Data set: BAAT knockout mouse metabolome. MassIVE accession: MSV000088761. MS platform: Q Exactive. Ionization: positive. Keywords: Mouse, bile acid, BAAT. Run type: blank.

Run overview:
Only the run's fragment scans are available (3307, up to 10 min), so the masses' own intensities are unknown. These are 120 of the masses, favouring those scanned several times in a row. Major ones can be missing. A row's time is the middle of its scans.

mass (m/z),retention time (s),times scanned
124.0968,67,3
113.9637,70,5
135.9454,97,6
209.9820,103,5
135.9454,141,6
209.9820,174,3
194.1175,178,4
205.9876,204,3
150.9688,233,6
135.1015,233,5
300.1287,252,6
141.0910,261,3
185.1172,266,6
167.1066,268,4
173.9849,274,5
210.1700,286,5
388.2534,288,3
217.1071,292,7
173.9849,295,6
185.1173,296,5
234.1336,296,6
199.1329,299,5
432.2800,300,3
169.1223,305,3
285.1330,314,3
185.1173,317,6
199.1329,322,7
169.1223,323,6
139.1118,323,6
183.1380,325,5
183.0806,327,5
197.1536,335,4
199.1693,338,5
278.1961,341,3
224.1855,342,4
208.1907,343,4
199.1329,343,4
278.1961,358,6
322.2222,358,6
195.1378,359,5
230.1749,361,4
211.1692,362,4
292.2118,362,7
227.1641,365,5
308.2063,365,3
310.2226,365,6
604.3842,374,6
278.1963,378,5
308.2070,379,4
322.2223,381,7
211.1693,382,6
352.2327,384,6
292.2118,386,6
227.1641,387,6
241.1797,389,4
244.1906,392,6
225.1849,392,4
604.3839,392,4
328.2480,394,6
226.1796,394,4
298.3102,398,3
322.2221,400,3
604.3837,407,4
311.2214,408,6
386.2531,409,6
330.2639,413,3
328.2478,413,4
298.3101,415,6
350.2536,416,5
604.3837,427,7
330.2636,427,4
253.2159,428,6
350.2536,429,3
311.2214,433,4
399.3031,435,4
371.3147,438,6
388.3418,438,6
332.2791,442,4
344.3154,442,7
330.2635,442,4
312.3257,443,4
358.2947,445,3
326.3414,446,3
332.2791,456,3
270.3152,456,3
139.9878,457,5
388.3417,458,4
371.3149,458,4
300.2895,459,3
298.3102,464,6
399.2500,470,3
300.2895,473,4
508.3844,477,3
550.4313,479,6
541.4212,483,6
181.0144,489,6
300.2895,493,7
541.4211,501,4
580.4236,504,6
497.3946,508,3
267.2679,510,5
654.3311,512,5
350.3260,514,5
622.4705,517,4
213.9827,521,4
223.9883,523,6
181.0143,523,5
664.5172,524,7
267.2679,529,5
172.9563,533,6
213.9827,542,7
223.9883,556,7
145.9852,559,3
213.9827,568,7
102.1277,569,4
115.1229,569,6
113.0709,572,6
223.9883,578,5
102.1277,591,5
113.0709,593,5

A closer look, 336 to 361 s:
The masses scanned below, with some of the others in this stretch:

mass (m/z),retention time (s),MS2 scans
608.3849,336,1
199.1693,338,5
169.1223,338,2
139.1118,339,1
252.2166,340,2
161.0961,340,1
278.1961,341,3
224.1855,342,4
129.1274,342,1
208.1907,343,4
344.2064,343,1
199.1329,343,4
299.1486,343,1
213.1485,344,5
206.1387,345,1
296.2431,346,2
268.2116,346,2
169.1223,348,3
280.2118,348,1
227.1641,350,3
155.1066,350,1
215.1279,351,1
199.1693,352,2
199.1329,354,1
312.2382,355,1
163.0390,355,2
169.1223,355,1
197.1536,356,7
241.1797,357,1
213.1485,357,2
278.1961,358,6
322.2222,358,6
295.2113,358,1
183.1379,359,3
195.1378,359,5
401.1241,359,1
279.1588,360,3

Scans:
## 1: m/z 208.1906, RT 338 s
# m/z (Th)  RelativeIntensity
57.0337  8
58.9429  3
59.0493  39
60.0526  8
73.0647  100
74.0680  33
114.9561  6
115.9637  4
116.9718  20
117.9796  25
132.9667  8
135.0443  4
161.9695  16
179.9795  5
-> Ion C10H26NO3+, likely [M+NH4]+ of C10H22O3; structure open. (p = 0.97). Likely class: Organooxygen compounds.
Assigned peaks: m/z 57.0337 C3H5O+ | m/z 59.0493 C3H7O+ | m/z 73.0647 C4H9O+

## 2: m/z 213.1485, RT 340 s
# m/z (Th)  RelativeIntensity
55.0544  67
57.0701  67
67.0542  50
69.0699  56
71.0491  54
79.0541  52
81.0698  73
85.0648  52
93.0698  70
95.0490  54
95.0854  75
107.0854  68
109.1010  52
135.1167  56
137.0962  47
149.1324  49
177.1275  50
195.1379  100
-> Ion C12H21O3+, likely [M+H]+ of C12H20O3; structure open. (p = 0.84).
Assigned peaks: m/z 55.0544 C4H7+ | m/z 57.0701 C4H9+ | m/z 67.0542 C5H7+ | m/z 69.0699 C5H9+ | m/z 71.0491 C4H7O+ | m/z 79.0541 C6H7+ | m/z 81.0698 C6H9+ | m/z 85.0648 C5H9O+ | m/z 93.0698 C7H9+ | m/z 95.0490 C6H7O+ | m/z 95.0854 C7H11+ | m/z 107.0854 C8H11+ | m/z 109.1010 C8H13+ | m/z 135.1167 C10H15+ | m/z 137.0962 C9H13O+ | m/z 149.1324 C11H17+ | m/z 177.1275 C12H17O+ | m/z 195.1379 C12H19O2+

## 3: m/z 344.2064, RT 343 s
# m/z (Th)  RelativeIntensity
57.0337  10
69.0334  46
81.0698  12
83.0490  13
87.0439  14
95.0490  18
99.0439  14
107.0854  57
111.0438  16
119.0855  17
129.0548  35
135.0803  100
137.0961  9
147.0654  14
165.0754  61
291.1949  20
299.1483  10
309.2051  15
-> Ion formula probably C17H30NO6+. (p = 0.64).
Assigned peaks: m/z 57.0337 C3H5O+ | m/z 69.0334 C4H5O+ | m/z 81.0698 C6H9+ | m/z 83.0490 C5H7O+ | m/z 87.0439 C4H7O2+ | m/z 95.0490 C6H7O+ | m/z 99.0439 C5H7O2+ | m/z 107.0854 C8H11+ | m/z 111.0438 C6H7O2+ | m/z 119.0855 C9H11+ | m/z 129.0548 C6H9O3+ | m/z 135.0803 C9H11O+ | m/z 137.0961 C9H13O+ | m/z 147.0654 C6H11O4+ | m/z 165.0754 C6H13O5+ | m/z 299.1483 C15H23O6+

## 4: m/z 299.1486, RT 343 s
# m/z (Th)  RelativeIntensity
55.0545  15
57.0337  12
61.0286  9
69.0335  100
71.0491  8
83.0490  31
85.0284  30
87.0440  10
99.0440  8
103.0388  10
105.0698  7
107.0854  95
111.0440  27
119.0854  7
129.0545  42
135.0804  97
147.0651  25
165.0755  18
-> Ion C15H23O6+, likely [M+H]+ of C15H22O6; structure open. (p = 0.98).
Possible structures for C15H22O6 [M+H]+ (probability): Cc1ccc(C2OCC(O)C(C(O)C(O)CO)O2)cc1C 14% | Cc1ccc(C2OC(CO)C(O)C(C(O)CO)O2)cc1C 11% | Cc1ccc(C2OCC(O)C(C(O)C(O)CO)O2)c(C)c1 5% | something else 70%
Assigned peaks: m/z 55.0545 C4H7+ | m/z 57.0337 C3H5O+ | m/z 61.0286 C2H5O2+ | m/z 69.0335 C4H5O+ | m/z 71.0491 C4H7O+ | m/z 83.0490 C5H7O+ | m/z 85.0284 C4H5O2+ | m/z 87.0440 C4H7O2+ | m/z 99.0440 C5H7O2+ | m/z 103.0388 C4H7O3+ | m/z 105.0698 C8H9+ | m/z 107.0854 C8H11+ | m/z 111.0440 C6H7O2+ | m/z 119.0854 C9H11+ | m/z 129.0545 C6H9O3+ | m/z 135.0804 C9H11O+ | m/z 147.0651 C6H11O4+ | m/z 165.0755 C6H13O5+

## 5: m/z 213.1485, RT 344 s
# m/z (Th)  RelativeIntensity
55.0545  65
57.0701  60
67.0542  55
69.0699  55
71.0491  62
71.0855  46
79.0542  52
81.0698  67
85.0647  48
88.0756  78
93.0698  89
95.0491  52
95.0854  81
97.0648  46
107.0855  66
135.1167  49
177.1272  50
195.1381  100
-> Ion C12H21O3+, likely [M+H]+ of C12H20O3; structure open. (p = 0.84).
Assigned peaks: m/z 55.0545 C4H7+ | m/z 57.0701 C4H9+ | m/z 67.0542 C5H7+ | m/z 69.0699 C5H9+ | m/z 71.0491 C4H7O+ | m/z 71.0855 C5H11+ | m/z 79.0542 C6H7+ | m/z 81.0698 C6H9+ | m/z 85.0647 C5H9O+ | m/z 93.0698 C7H9+ | m/z 95.0491 C6H7O+ | m/z 95.0854 C7H11+ | m/z 97.0648 C6H9O+ | m/z 107.0855 C8H11+ | m/z 135.1167 C10H15+ | m/z 177.1272 C12H17O+ | m/z 195.1381 C12H19O2+

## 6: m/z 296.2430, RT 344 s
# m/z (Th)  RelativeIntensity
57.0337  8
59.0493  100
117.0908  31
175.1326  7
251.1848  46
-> Ion C14H34NO5+, likely [M+NH4]+ of C14H30O5; structure open. (p = 0.70).
Possible structures for C14H30O5 [M+NH4]+ (probability): CCOCC(C)OCC(C)OCC(C)OCC(C)O 27% | 2-[2-[2-(2-ethoxypropoxy)propoxy]propoxy]propan-1-ol, CCOC(C)COC(C)COC(C)COC(C)CO 8% | CCOCCCOCCCOCCCOCCCO (in silico) 3% | something else 62%
Assigned peaks: m/z 57.0337 C3H5O+ | m/z 59.0493 C3H7O+ | m/z 117.0908 C6H13O2+ | m/z 251.1848 C12H27O5+

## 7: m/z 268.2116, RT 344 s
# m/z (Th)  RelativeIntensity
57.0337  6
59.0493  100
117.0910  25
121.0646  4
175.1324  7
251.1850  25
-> Ion C12H30NO5+, likely [M+NH4]+ of C12H26O5; structure open. (p = 0.98). Likely class: Organooxygen compounds.
Possible structures for C12H26O5 [M+NH4]+ (probability): 3-[3-[3-(3-hydroxypropoxy)propoxy]propoxy]propan-1-ol, OCCCOCCCOCCCOCCCO 30% | Tetrapropylene glycol, CC(O)COC(C)COC(C)COC(C)CO 23% | something else 47%
Assigned peaks: m/z 57.0337 C3H5O+ | m/z 59.0493 C3H7O+ | m/z 117.0910 C6H13O2+ | m/z 121.0646 C8H9O+ | m/z 175.1324 C9H19O3+ | m/z 251.1850 C12H27O5+

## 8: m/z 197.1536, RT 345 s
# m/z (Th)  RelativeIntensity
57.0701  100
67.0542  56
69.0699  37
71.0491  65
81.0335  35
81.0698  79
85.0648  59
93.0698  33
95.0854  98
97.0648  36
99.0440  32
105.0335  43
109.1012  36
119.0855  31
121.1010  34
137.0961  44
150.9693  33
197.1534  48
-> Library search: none. No formula scored well. Fragments with one fitting formula: 137.0961 C9H13O+, 121.1010 C9H13+, 109.1012 C8H13+, 99.0440 C5H7O2+, 97.0648 C6H9O+, 95.0854 C7H11+, 93.0698 C7H9+, 85.0648 C5H9O+, 81.0698 C6H9+, 81.0335 C5H5O+, 71.0491 C4H7O+, 69.0699 C5H9+, 67.0542 C5H7+, 57.0701 C4H9+.

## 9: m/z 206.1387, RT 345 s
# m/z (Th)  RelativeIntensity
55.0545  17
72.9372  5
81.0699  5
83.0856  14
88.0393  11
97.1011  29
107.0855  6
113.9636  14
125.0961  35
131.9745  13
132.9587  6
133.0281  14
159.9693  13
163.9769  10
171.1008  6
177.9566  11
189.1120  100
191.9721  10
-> Composition C9H20NO4+; not identified further. (p = 1.00).
Possible structures for C9H16O4 [M+NH4]+ (probability): Azelaic acid, O=C(O)CCCCCCCC(=O)O 26% | something else 74%
Assigned peaks: m/z 55.0545 C4H7+ | m/z 81.0699 C6H9+ | m/z 83.0856 C6H11+ | m/z 88.0393 C3H6NO2+ | m/z 97.1011 C7H13+ | m/z 107.0855 C8H11+ | m/z 125.0961 C8H13O+ | m/z 171.1008 C9H15O3+ | m/z 189.1120 C9H17O4+

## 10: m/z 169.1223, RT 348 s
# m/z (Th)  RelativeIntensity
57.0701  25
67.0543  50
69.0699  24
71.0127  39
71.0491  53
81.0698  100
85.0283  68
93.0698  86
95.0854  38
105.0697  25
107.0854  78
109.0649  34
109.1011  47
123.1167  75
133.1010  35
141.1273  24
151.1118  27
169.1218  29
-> Formula only (level 4): ion C10H17O2+; adduct uncertain.
Assigned peaks: m/z 57.0701 C4H9+ | m/z 67.0543 C5H7+ | m/z 69.0699 C5H9+ | m/z 71.0127 C3H3O2+ | m/z 71.0491 C4H7O+ | m/z 81.0698 C6H9+ | m/z 85.0283 C4H5O2+ | m/z 93.0698 C7H9+ | m/z 95.0854 C7H11+ | m/z 105.0697 C8H9+ | m/z 107.0854 C8H11+ | m/z 109.0649 C7H9O+ | m/z 109.1011 C8H13+ | m/z 123.1167 C9H15+ | m/z 133.1010 C10H13+ | m/z 141.1273 C9H17O+ | m/z 151.1118 C10H15O+ | m/z 169.1218 precursor

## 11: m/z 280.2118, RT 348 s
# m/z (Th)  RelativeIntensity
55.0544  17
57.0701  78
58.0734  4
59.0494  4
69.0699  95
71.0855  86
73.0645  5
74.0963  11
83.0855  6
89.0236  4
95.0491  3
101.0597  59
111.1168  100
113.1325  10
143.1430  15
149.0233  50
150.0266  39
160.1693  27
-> Composition C13H30NO5+; not identified further. (p = 0.98).
Assigned peaks: m/z 55.0544 C4H7+ | m/z 57.0701 C4H9+ | m/z 59.0494 C3H7O+ | m/z 69.0699 C5H9+ | m/z 71.0855 C5H11+ | m/z 73.0645 C4H9O+ | m/z 83.0855 C6H11+ | m/z 89.0236 C3H5O3+ | m/z 101.0597 C5H9O2+ | m/z 111.1168 C8H15+ | m/z 113.1325 C8H17+ | m/z 143.1430 C9H19O+ | m/z 160.1693 C9H22NO+

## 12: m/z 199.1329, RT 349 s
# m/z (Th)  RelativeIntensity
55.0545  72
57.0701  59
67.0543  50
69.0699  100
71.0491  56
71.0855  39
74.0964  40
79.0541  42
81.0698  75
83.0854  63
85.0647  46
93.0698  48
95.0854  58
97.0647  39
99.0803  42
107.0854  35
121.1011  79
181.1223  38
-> Composition C11H19O3+; not identified further. (p = 1.00).
Assigned peaks: m/z 55.0545 C4H7+ | m/z 57.0701 C4H9+ | m/z 67.0543 C5H7+ | m/z 69.0699 C5H9+ | m/z 71.0491 C4H7O+ | m/z 71.0855 C5H11+ | m/z 79.0541 C6H7+ | m/z 81.0698 C6H9+ | m/z 83.0854 C6H11+ | m/z 85.0647 C5H9O+ | m/z 93.0698 C7H9+ | m/z 95.0854 C7H11+ | m/z 97.0647 C6H9O+ | m/z 99.0803 C6H11O+ | m/z 107.0854 C8H11+ | m/z 121.1011 C9H13+ | m/z 181.1223 C11H17O2+

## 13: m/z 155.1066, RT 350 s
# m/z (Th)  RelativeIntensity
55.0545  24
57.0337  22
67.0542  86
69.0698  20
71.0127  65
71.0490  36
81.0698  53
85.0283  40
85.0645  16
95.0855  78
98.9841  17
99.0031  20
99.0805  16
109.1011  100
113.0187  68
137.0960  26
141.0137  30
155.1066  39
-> Composition C9H15O2+; not identified further. (p = 1.00).
Assigned peaks: m/z 55.0545 C4H7+ | m/z 57.0337 C3H5O+ | m/z 67.0542 C5H7+ | m/z 69.0698 C5H9+ | m/z 71.0127 C3H3O2+ | m/z 71.0490 C4H7O+ | m/z 81.0698 C6H9+ | m/z 85.0283 C4H5O2+ | m/z 85.0645 C5H9O+ | m/z 95.0855 C7H11+ | m/z 99.0805 C6H11O+ | m/z 109.1011 C8H13+ | m/z 137.0960 C9H13O+ | m/z 155.1066 precursor

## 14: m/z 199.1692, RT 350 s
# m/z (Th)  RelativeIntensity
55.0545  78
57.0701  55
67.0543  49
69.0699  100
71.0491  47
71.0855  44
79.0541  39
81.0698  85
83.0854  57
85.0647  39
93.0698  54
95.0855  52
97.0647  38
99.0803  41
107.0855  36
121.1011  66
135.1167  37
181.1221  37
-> Composition C12H23O2+; not identified further. (p = 1.00).
Assigned peaks: m/z 55.0545 C4H7+ | m/z 57.0701 C4H9+ | m/z 67.0543 C5H7+ | m/z 69.0699 C5H9+ | m/z 71.0491 C4H7O+ | m/z 71.0855 C5H11+ | m/z 79.0541 C6H7+ | m/z 81.0698 C6H9+ | m/z 83.0854 C6H11+ | m/z 85.0647 C5H9O+ | m/z 93.0698 C7H9+ | m/z 95.0855 C7H11+ | m/z 97.0647 C6H9O+ | m/z 99.0803 C6H11O+ | m/z 107.0855 C8H11+ | m/z 121.1011 C9H13+ | m/z 135.1167 C10H15+

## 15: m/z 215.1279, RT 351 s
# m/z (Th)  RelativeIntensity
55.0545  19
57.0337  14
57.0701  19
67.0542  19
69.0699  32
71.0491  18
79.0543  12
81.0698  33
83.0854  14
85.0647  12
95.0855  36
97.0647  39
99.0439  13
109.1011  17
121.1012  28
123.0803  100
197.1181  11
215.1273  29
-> Ion C11H19O4+, likely [M+H]+ of C11H18O4; structure open. (p = 0.84).
Assigned peaks: m/z 55.0545 C4H7+ | m/z 57.0337 C3H5O+ | m/z 57.0701 C4H9+ | m/z 67.0542 C5H7+ | m/z 69.0699 C5H9+ | m/z 71.0491 C4H7O+ | m/z 79.0543 C6H7+ | m/z 81.0698 C6H9+ | m/z 83.0854 C6H11+ | m/z 85.0647 C5H9O+ | m/z 95.0855 C7H11+ | m/z 97.0647 C6H9O+ | m/z 99.0439 C5H7O2+ | m/z 109.1011 C8H13+ | m/z 121.1012 C9H13+ | m/z 123.0803 C8H11O+ | m/z 215.1273 precursor

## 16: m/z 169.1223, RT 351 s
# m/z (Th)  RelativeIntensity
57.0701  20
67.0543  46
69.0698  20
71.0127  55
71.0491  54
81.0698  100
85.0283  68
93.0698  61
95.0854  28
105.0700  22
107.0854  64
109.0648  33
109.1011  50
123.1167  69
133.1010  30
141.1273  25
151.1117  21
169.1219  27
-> The ion is best explained as C10H17O2+.
Assigned peaks: m/z 57.0701 C4H9+ | m/z 67.0543 C5H7+ | m/z 69.0698 C5H9+ | m/z 71.0127 C3H3O2+ | m/z 71.0491 C4H7O+ | m/z 81.0698 C6H9+ | m/z 85.0283 C4H5O2+ | m/z 93.0698 C7H9+ | m/z 95.0854 C7H11+ | m/z 105.0700 C8H9+ | m/z 107.0854 C8H11+ | m/z 109.0648 C7H9O+ | m/z 109.1011 C8H13+ | m/z 123.1167 C9H15+ | m/z 133.1010 C10H13+ | m/z 141.1273 C9H17O+ | m/z 151.1117 C10H15O+ | m/z 169.1219 precursor

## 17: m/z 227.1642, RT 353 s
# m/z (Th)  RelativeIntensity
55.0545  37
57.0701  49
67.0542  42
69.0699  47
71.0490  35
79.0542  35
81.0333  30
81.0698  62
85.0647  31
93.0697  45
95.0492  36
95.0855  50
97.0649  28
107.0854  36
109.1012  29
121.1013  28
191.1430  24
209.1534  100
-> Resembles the [M+H]+ spectrum of FA 18:3;O (m/z 295.2268); the precursor differs by -C5H8. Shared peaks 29, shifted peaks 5. That gives C13H22O3 ([M+H]+). The link is tentative.
Assigned peaks: m/z 55.0545 C4H7+ | m/z 57.0701 C4H9+ | m/z 67.0542 C5H7+ | m/z 69.0699 C5H9+ | m/z 71.0490 C4H7O+ | m/z 79.0542 C6H7+ | m/z 81.0333 C5H5O+ | m/z 81.0698 C6H9+ | m/z 85.0647 C5H9O+ | m/z 93.0697 C7H9+ | m/z 95.0492 C6H7O+ | m/z 95.0855 C7H11+ | m/z 97.0649 C6H9O+ | m/z 107.0854 C8H11+ | m/z 109.1012 C8H13+ | m/z 121.1013 C9H13+ | m/z 209.1534 C13H21O2+

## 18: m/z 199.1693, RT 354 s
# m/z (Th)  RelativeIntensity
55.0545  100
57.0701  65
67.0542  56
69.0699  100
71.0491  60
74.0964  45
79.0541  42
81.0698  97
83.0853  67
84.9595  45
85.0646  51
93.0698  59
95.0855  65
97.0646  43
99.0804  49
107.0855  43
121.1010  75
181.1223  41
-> Composition C12H23O2+; not identified further. (p = 1.00).
Assigned peaks: m/z 55.0545 C4H7+ | m/z 57.0701 C4H9+ | m/z 67.0542 C5H7+ | m/z 69.0699 C5H9+ | m/z 71.0491 C4H7O+ | m/z 79.0541 C6H7+ | m/z 81.0698 C6H9+ | m/z 83.0853 C6H11+ | m/z 85.0646 C5H9O+ | m/z 93.0698 C7H9+ | m/z 95.0855 C7H11+ | m/z 97.0646 C6H9O+ | m/z 99.0804 C6H11O+ | m/z 107.0855 C8H11+ | m/z 121.1010 C9H13+

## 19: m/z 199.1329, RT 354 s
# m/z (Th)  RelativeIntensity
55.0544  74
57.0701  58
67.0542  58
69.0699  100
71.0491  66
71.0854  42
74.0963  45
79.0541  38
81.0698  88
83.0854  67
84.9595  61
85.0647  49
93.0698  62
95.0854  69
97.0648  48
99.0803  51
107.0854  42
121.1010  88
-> Composition C11H19O3+; not identified further. (p = 1.00).
Assigned peaks: m/z 55.0544 C4H7+ | m/z 57.0701 C4H9+ | m/z 67.0542 C5H7+ | m/z 69.0699 C5H9+ | m/z 71.0491 C4H7O+ | m/z 71.0854 C5H11+ | m/z 79.0541 C6H7+ | m/z 81.0698 C6H9+ | m/z 83.0854 C6H11+ | m/z 85.0647 C5H9O+ | m/z 93.0698 C7H9+ | m/z 95.0854 C7H11+ | m/z 97.0648 C6H9O+ | m/z 99.0803 C6H11O+ | m/z 107.0854 C8H11+ | m/z 121.1010 C9H13+

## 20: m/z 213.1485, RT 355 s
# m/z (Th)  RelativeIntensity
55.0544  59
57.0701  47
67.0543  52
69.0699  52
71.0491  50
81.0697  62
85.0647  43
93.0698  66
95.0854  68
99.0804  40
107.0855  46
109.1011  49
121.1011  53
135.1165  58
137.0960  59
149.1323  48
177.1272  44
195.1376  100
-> Composition C12H21O3+; not identified further. (p = 1.00).
Assigned peaks: m/z 55.0544 C4H7+ | m/z 57.0701 C4H9+ | m/z 67.0543 C5H7+ | m/z 69.0699 C5H9+ | m/z 71.0491 C4H7O+ | m/z 81.0697 C6H9+ | m/z 85.0647 C5H9O+ | m/z 93.0698 C7H9+ | m/z 95.0854 C7H11+ | m/z 99.0804 C6H11O+ | m/z 107.0855 C8H11+ | m/z 109.1011 C8H13+ | m/z 121.1011 C9H13+ | m/z 135.1165 C10H15+ | m/z 137.0960 C9H13O+ | m/z 149.1323 C11H17+ | m/z 177.1272 C12H17O+ | m/z 195.1376 C12H19O2+

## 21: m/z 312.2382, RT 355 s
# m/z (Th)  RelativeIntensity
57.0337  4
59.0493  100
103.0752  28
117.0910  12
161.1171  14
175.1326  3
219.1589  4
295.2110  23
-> Ion formula probably C14H34NO6+. Another ion of the same compound would help confirm this. (p = 0.84).
Assigned peaks: m/z 59.0493 C3H7O+ | m/z 103.0752 C5H11O2+ | m/z 117.0910 C6H13O2+ | m/z 161.1171 C8H17O3+ | m/z 295.2110 C14H31O6+

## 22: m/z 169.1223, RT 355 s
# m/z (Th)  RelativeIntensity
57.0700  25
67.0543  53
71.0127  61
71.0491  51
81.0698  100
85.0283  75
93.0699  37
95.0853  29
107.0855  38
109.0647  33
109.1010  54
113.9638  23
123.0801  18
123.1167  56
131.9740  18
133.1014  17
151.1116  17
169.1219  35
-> Composition C10H17O2+; not identified further. (p = 1.00).
Assigned peaks: m/z 57.0700 C4H9+ | m/z 67.0543 C5H7+ | m/z 71.0127 C3H3O2+ | m/z 71.0491 C4H7O+ | m/z 81.0698 C6H9+ | m/z 85.0283 C4H5O2+ | m/z 93.0699 C7H9+ | m/z 95.0853 C7H11+ | m/z 107.0855 C8H11+ | m/z 109.0647 C7H9O+ | m/z 109.1010 C8H13+ | m/z 123.0801 C8H11O+ | m/z 123.1167 C9H15+ | m/z 133.1014 C10H13+ | m/z 151.1116 C10H15O+ | m/z 169.1219 precursor

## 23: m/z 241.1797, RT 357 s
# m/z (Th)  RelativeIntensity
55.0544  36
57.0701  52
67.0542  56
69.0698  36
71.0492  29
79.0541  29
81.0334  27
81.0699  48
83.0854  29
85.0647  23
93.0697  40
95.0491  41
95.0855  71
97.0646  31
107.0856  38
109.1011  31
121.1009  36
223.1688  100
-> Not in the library, but it fragments like FA 18:3;O offset by -54.0470 = -C4H6. 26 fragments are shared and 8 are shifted. Formula C14H24O3, [M+H]+. Treat the relationship as a lead only.
Assigned peaks: m/z 55.0544 C4H7+ | m/z 57.0701 C4H9+ | m/z 67.0542 C5H7+ | m/z 69.0698 C5H9+ | m/z 71.0492 C4H7O+ | m/z 79.0541 C6H7+ | m/z 81.0334 C5H5O+ | m/z 81.0699 C6H9+ | m/z 83.0854 C6H11+ | m/z 93.0697 C7H9+ | m/z 95.0491 C6H7O+ | m/z 95.0855 C7H11+ | m/z 97.0646 C6H9O+ | m/z 107.0856 C8H11+ | m/z 109.1011 C8H13+ | m/z 121.1009 C9H13+ | m/z 223.1688 C14H23O2+

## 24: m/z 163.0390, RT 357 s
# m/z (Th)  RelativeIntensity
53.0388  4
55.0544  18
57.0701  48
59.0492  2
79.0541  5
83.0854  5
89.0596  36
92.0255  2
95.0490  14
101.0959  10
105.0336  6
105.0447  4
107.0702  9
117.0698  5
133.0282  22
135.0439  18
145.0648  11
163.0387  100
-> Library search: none. No formula scored well. Precursor loses CO to 135.0439, CH2O to 133.0282. Fragments with one fitting formula: 105.0447 C6H5N2+, 89.0596 C4H9O2+, 53.0388 C4H5+. Possible markers: 89.0596 (polyethylene glycol unit).

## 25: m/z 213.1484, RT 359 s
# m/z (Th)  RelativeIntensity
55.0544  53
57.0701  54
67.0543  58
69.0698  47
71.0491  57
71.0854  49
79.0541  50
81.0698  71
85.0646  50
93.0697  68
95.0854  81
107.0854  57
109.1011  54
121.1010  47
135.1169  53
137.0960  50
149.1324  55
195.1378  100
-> Composition C12H21O3+; not identified further. (p = 0.99).
Assigned peaks: m/z 55.0544 C4H7+ | m/z 57.0701 C4H9+ | m/z 67.0543 C5H7+ | m/z 69.0698 C5H9+ | m/z 71.0491 C4H7O+ | m/z 71.0854 C5H11+ | m/z 79.0541 C6H7+ | m/z 81.0698 C6H9+ | m/z 85.0646 C5H9O+ | m/z 93.0697 C7H9+ | m/z 95.0854 C7H11+ | m/z 107.0854 C8H11+ | m/z 109.1011 C8H13+ | m/z 121.1010 C9H13+ | m/z 135.1169 C10H15+ | m/z 137.0960 C9H13O+ | m/z 149.1324 C11H17+ | m/z 195.1378 C12H19O2+

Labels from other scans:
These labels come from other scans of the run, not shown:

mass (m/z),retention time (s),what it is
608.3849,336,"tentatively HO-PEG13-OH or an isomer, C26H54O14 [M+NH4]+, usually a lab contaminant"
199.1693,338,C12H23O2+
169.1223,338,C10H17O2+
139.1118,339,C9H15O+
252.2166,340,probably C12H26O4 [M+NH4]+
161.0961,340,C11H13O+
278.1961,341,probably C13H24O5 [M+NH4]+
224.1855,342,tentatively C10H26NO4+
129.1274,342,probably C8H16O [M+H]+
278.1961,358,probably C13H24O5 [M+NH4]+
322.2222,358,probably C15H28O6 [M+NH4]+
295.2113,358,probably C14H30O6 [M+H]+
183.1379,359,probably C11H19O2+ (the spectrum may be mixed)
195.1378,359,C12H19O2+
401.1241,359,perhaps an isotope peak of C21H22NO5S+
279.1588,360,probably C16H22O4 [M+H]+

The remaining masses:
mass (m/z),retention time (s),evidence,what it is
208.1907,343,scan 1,probably C10H22O3 [M+NH4]+
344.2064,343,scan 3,tentatively C17H30NO6+
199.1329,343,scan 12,C11H19O3+
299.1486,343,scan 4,probably C15H22O6 [M+H]+
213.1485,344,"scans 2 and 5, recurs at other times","probably C12H20O3 [M+H]+ (perhaps background, or a peak's tail)"
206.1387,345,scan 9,C9H20NO4+
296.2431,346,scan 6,probably C14H30O5 [M+NH4]+
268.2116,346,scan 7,probably C12H26O5 [M+NH4]+
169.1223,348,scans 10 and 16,C10H17O2+
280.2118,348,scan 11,C13H30NO5+
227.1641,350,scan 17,probably C13H22O3 [M+H]+
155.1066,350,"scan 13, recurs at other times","C9H15O2+ (perhaps background, or a peak's tail)"
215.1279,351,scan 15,probably C11H18O4 [M+H]+
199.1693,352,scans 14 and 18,C12H23O2+
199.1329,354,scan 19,C11H19O3+
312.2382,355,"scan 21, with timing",probably [M+NH4]+ of the molecule that gives 295.2113 (C14H30O6)
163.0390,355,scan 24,unlabelled
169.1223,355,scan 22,C10H17O2+
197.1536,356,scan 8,unlabelled
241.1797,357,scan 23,probably C14H24O3 [M+H]+
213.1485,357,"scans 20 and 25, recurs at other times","C12H21O3+ (perhaps background, or a peak's tail)"

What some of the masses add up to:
- At 358 s, 2 masses probably come from one molecule, C14H30O6: 295.2113 [M+H]+ and 312.2382 [M+NH4]+.